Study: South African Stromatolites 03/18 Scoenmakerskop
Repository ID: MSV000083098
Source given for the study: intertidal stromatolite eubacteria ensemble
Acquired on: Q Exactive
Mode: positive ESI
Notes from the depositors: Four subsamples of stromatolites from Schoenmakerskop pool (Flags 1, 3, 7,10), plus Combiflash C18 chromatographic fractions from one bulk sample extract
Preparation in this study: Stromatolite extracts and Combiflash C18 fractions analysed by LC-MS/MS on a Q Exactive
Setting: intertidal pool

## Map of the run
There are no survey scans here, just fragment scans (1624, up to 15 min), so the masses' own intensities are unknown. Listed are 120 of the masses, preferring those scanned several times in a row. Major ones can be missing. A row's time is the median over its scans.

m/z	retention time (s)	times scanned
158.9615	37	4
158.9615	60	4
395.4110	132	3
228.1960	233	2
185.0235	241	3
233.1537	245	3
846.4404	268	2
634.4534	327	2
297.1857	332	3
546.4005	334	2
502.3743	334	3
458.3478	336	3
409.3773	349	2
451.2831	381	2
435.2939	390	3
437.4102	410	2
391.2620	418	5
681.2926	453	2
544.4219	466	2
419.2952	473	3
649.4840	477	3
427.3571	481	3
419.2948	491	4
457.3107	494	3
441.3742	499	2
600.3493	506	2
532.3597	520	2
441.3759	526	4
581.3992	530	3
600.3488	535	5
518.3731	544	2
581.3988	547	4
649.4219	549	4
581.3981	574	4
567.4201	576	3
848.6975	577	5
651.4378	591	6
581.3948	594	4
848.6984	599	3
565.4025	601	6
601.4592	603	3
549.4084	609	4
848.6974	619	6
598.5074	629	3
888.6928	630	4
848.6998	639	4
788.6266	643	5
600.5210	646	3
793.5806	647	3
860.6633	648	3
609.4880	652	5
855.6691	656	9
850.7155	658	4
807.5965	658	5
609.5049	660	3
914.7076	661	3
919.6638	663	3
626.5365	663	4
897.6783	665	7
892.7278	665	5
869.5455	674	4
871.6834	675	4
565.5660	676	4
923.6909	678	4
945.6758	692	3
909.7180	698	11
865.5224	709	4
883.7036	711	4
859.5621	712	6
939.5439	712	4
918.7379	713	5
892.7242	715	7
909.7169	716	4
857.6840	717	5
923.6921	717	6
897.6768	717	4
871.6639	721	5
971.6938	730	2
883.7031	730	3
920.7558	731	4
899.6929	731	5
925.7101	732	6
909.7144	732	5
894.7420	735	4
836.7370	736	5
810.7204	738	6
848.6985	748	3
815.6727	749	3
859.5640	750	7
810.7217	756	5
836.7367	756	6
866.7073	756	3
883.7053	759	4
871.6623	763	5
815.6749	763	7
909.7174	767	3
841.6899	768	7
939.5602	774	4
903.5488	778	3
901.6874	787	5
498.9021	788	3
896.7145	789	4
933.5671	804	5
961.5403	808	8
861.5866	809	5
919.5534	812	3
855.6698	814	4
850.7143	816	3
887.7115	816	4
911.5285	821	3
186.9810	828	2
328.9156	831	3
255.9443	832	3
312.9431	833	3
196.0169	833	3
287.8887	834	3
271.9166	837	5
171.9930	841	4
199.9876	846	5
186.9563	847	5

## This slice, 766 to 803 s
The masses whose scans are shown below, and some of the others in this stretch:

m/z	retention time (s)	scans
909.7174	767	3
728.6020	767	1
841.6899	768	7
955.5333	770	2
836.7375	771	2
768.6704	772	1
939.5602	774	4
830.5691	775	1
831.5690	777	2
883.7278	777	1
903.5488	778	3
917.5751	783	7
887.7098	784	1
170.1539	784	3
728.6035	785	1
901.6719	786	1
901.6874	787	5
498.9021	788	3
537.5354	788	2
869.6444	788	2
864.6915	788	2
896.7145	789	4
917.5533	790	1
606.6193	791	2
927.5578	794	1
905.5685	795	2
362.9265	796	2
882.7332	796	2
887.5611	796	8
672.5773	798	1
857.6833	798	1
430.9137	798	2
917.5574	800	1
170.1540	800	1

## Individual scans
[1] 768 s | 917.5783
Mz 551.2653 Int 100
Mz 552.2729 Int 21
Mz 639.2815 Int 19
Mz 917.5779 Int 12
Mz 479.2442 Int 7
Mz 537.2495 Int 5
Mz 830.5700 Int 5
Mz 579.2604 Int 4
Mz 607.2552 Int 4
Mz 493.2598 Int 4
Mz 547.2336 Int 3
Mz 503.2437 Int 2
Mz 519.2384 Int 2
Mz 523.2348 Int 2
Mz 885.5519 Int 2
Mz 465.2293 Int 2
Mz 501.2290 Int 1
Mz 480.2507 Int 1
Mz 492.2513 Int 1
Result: Fragment formulas: 639.2815 C36H39N4O7+, 552.2729 C30H38N3O7+, 551.2653 C33H35N4O4+, 537.2495 C32H33N4O4+. Tentative composition C56H77N4O7+. Estimated probability 0.68.
Possible structures for C56H76N4O7 [M+H]+ (probability):
C=Cc1c(C)c2cc3nc(c4c5nc(cc6[nH]c(cc1[nH]2)c(C)c6CC)C(C)=C5C(=O)OC4(OC)C(=O)OC)C(CCC(=O)OCC=C(C)CCCC(C)CCCC(C)CCCC(C)C)C3C (0.12)
C=Cc1c2[nH]c(c1C)C=C1N=C(C(=C(O)C(=O)OC)C3=NC(=CC4=NC(=C2)C(C)=C4CC)C(C)=C3C(=O)OC)C(CCC(=O)OCC=C(C)CCCC(C)CCCC(C)CCCC(C)C)C1C (0.06)
something else (0.82)

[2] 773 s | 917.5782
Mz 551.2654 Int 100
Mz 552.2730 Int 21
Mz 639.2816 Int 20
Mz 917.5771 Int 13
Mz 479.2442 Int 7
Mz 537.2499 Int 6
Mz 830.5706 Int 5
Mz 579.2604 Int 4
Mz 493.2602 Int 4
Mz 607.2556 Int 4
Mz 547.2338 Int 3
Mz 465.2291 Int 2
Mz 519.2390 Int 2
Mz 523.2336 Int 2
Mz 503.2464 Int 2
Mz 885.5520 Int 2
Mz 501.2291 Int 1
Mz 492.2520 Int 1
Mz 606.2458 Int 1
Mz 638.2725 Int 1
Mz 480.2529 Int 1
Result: Assigned ions: 639.2816 C36H39N4O7+, 551.2654 C33H35N4O4+, 537.2499 C32H33N4O4+. Tentative composition C56H77N4O7+. Estimated probability 0.68.
Possible structures for C56H76N4O7 [M+H]+ (probability):
C=Cc1c(C)c2cc3nc(c4c5nc(cc6[nH]c(cc1[nH]2)c(C)c6CC)C(C)=C5C(=O)OC4(OC)C(=O)OC)C(CCC(=O)OCC=C(C)CCCC(C)CCCC(C)CCCC(C)C)C3C (0.12)
C=Cc1c2[nH]c(c1C)C=C1N=C(C(=C(O)C(=O)OC)C3=NC(=CC4=NC(=C2)C(C)=C4CC)C(C)=C3C(=O)OC)C(CCC(=O)OCC=C(C)CCCC(C)CCCC(C)CCCC(C)C)C1C (0.06)
something else (0.82)

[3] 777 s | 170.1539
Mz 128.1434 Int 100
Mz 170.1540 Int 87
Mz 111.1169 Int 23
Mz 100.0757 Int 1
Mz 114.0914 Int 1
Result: Ion C10H20NO+, likely [M+H]+ of C10H19NO; structure open. Estimated probability 0.92.

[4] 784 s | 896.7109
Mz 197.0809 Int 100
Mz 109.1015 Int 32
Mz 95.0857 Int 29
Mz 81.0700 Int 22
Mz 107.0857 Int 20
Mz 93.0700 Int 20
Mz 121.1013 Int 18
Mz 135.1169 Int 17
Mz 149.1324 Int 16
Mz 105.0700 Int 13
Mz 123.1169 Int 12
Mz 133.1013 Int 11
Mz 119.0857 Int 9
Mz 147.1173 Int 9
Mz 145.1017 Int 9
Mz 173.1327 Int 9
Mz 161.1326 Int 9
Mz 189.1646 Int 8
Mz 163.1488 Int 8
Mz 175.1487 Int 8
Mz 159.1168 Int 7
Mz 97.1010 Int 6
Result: Assigned ions: 197.0809 C10H13O4+, 109.1015 C8H13+, 107.0857 C8H11+, 95.0857 C7H11+, 93.0700 C7H9+, 81.0700 C6H9+. Tentative composition C59H94NO5+. Estimated probability 0.50.

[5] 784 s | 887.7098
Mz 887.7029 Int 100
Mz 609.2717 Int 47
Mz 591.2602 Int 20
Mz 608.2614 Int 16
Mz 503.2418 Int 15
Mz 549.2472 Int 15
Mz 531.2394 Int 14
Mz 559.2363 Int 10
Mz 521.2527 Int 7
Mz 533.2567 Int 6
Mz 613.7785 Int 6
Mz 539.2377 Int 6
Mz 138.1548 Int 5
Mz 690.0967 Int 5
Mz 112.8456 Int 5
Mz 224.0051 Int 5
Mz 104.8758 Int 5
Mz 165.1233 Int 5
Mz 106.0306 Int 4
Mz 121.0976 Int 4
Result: Low-mass fragments fit 165.1233 C6H17N2O3+, 121.0976 C4H13N2O2+. No confident formula. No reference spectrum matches.

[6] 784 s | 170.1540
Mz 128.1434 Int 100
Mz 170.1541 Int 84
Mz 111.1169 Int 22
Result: Ion C10H20NO+, likely [M+H]+ of C10H19NO; structure open. Estimated probability 0.92.

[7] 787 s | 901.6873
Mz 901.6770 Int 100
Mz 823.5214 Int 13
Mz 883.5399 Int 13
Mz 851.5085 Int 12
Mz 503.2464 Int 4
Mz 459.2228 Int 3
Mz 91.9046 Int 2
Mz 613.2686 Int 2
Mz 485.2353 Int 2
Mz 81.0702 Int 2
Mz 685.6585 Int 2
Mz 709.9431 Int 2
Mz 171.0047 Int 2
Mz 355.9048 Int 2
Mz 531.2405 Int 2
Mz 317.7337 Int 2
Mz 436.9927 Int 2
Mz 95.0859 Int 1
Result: Low-mass fragments fit 95.0859 C7H11+, 81.0702 C6H9+. No confident formula. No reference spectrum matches.

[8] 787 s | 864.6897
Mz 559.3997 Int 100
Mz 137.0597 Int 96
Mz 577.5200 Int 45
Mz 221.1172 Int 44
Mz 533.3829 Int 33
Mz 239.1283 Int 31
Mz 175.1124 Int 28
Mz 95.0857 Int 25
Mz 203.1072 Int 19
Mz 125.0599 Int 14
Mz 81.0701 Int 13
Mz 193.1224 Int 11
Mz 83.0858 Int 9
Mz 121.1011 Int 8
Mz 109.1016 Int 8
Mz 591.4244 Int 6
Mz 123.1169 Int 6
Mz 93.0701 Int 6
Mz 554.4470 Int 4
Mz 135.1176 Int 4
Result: Low-mass fragments fit 125.0599 C7H9O2+, 121.1011 C9H13+, 95.0857 C7H11+, 83.0858 C6H11+, 81.0701 C6H9+. No confident formula. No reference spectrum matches.

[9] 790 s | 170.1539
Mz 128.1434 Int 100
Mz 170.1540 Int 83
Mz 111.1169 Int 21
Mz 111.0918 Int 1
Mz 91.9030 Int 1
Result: Fragment formulas: 128.1434 C8H18N+, 111.1169 C8H15+. Ion C10H20NO+, likely [M+H]+ of C10H19NO; structure open. Estimated probability 0.90.

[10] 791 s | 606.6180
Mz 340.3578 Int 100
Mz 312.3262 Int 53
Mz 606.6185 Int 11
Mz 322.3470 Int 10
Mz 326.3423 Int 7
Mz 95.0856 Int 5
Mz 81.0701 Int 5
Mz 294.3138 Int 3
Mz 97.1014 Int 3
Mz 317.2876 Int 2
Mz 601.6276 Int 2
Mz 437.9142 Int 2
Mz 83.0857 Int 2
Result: Assigned product ions: 340.3578 C22H46NO+, 326.3423 C21H44NO+, 322.3470 C22H44N+, 312.3262 C20H42NO+. The ion is C40H80NO2+. Estimated probability 1.00.

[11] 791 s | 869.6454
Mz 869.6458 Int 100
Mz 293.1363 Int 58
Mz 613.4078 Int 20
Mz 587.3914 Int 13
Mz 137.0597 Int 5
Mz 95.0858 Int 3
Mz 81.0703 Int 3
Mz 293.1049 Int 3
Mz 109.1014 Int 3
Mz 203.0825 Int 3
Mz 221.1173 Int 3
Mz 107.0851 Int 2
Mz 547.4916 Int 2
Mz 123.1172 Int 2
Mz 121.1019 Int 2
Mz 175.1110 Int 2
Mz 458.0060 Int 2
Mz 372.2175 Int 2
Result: Low-mass fragments fit 95.0858 C7H11+, 81.0703 C6H9+. No confident formula. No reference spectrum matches.

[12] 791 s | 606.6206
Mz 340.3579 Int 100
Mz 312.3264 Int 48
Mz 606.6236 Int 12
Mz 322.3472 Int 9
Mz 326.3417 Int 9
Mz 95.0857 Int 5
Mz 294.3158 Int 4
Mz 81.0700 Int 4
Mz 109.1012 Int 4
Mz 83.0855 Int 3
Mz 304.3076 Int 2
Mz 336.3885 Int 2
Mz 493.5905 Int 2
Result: Peaks explained: 340.3579 C22H46NO+, 312.3264 C20H42NO+. Lipid Cer 40:0;O2 (C40H81NO3, [M+H-H2O]+); chains and positions are not fixed. Estimated probability 0.92.

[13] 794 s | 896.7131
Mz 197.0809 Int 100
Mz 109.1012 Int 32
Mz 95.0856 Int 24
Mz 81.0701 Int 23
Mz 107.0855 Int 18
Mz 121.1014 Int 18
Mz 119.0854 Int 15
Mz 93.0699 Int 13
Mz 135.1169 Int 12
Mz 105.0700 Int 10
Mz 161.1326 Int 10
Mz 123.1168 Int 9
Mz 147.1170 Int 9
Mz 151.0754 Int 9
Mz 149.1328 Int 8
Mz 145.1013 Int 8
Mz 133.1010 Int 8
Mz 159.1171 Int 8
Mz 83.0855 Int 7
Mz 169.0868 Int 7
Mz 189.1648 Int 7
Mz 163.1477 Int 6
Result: Peaks explained: 197.0809 C10H13O4+, 109.1012 C8H13+. Tentative composition C59H94NO5+. Estimated probability 0.50.

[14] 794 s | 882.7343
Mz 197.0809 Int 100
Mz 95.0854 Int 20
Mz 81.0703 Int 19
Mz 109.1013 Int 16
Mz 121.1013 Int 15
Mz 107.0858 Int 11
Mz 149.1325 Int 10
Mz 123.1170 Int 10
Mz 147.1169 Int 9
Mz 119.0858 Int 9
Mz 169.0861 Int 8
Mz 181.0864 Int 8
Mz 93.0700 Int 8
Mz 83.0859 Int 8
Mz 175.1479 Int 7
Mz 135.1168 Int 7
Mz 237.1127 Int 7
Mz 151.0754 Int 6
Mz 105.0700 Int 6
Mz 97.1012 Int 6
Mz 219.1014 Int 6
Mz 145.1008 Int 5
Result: Fragment formulas: 197.0809 C10H13O4+, 95.0854 C7H11+. Tentatively Ubiquinol, COc1c(O)c(C)c(CC=C(C)CCC=C(C)CCC=C(C)CCC=C(C)CCC=C(C)CCC=C(C)CCC=C(C)CCC=C(C)CCC=C(C)CCC=C(C)C)c(O)c1OC (C59H92O4, [M+NH4]+). Estimated probability 0.70.
Possible structures for C59H92O4 [M+NH4]+ (probability):
Ubiquinol, COc1c(O)c(C)c(CC=C(C)CCC=C(C)CCC=C(C)CCC=C(C)CCC=C(C)CCC=C(C)CCC=C(C)CCC=C(C)CCC=C(C)CCC=C(C)C)c(O)c1OC (0.70)
something else (0.30)

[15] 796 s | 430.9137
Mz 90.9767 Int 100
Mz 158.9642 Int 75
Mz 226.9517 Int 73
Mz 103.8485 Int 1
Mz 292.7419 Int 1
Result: Reads as salt cluster ion. Estimated probability 0.84.

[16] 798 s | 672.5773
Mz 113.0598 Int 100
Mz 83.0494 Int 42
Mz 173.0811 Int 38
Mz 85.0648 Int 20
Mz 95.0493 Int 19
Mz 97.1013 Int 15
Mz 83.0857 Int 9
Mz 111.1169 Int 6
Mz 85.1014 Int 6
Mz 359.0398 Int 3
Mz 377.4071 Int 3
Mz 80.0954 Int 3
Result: Peaks explained: 113.0598 C6H9O2+, 83.0494 C5H7O+. Tentative composition C39H78NO7+. Estimated probability 0.82.

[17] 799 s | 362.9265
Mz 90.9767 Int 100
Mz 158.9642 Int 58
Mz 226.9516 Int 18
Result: Reads as salt cluster ion. Estimated probability 0.80.

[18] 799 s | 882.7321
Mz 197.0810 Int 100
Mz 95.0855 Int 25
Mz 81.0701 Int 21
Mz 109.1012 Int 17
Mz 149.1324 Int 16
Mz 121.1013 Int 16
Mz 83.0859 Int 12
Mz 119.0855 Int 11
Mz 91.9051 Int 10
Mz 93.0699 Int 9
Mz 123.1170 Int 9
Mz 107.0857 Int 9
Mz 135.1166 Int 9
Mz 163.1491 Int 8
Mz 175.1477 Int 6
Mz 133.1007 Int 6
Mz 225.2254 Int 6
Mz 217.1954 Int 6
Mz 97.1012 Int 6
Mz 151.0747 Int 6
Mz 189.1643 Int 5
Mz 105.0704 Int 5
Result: Assigned ions: 197.0810 C10H13O4+, 95.0855 C7H11+. [M+NH4]+ of C59H92O4, probably Ubiquinol, COc1c(O)c(C)c(CC=C(C)CCC=C(C)CCC=C(C)CCC=C(C)CCC=C(C)CCC=C(C)CCC=C(C)CCC=C(C)CCC=C(C)CCC=C(C)C)c(O)c1OC. Estimated probability 0.71.
Possible structures for C59H92O4 [M+NH4]+ (probability):
Ubiquinol, COc1c(O)c(C)c(CC=C(C)CCC=C(C)CCC=C(C)CCC=C(C)CCC=C(C)CCC=C(C)CCC=C(C)CCC=C(C)CCC=C(C)CCC=C(C)C)c(O)c1OC (0.71)
something else (0.29)

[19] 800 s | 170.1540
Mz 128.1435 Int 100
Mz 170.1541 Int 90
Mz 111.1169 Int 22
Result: Assigned product ions: 128.1435 C8H18N+, 111.1169 C8H15+. Ion C10H20NO+, likely [M+H]+ of C10H19NO; structure open. Estimated probability 0.92.

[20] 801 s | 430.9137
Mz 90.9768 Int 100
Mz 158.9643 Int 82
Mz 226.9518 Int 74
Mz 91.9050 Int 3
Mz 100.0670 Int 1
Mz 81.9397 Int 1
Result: Reads as salt cluster ion. Estimated probability 0.84.

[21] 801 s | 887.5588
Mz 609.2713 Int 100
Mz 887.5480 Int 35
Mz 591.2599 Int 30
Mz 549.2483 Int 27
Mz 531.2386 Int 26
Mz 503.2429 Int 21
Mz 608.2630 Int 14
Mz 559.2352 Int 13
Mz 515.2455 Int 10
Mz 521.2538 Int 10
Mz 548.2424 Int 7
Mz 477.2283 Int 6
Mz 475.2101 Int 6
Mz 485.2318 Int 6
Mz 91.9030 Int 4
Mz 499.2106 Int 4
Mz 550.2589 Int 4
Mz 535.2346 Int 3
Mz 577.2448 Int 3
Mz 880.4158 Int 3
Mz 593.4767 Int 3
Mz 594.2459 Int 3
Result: Tentative composition C55H73N4O6+. What was isolated is the M+2 isotope of that ion. Estimated probability 0.56.

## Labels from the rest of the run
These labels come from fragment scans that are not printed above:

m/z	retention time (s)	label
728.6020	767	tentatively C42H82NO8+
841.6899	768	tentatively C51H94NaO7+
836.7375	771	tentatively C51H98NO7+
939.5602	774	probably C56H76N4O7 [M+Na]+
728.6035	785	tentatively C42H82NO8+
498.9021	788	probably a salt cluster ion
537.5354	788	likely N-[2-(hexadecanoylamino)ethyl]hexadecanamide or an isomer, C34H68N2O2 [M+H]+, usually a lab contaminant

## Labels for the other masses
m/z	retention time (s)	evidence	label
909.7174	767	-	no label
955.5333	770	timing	probably [M+K]+ of the molecule that gives 939.5602 (C56H76N4O7)
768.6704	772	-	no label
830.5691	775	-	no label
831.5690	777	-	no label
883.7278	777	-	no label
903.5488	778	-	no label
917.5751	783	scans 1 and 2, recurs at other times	tentatively C56H77N4O7+ (perhaps background, or a peak's tail)
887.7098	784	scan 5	no label
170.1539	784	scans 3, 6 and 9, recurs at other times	probably C10H19NO [M+H]+ (perhaps background, or a peak's tail)
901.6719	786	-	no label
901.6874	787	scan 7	no label
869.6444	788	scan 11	no label
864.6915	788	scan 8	no label
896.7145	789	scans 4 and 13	tentatively C59H94NO5+
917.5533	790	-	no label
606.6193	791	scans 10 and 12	Cer 40:0;O2, C40H81NO3 [M+H-H2O]+
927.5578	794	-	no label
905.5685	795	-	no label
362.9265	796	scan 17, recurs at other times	probably a salt cluster ion (perhaps background, or a peak's tail)
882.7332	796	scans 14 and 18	likely Ubiquinol, C59H92O4 [M+NH4]+
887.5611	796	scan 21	perhaps an isotope peak of C55H73N4O6+
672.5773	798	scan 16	tentatively C39H78NO7+
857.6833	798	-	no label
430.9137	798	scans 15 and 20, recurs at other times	probably a salt cluster ion (perhaps background, or a peak's tail)
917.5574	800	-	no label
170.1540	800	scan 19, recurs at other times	probably C10H19NO [M+H]+ (perhaps background, or a peak's tail)

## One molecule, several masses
- At 774 s, 2 masses probably come from one molecule, C56H76N4O7: 939.5602 [M+Na]+ and 955.5333 [M+K]+.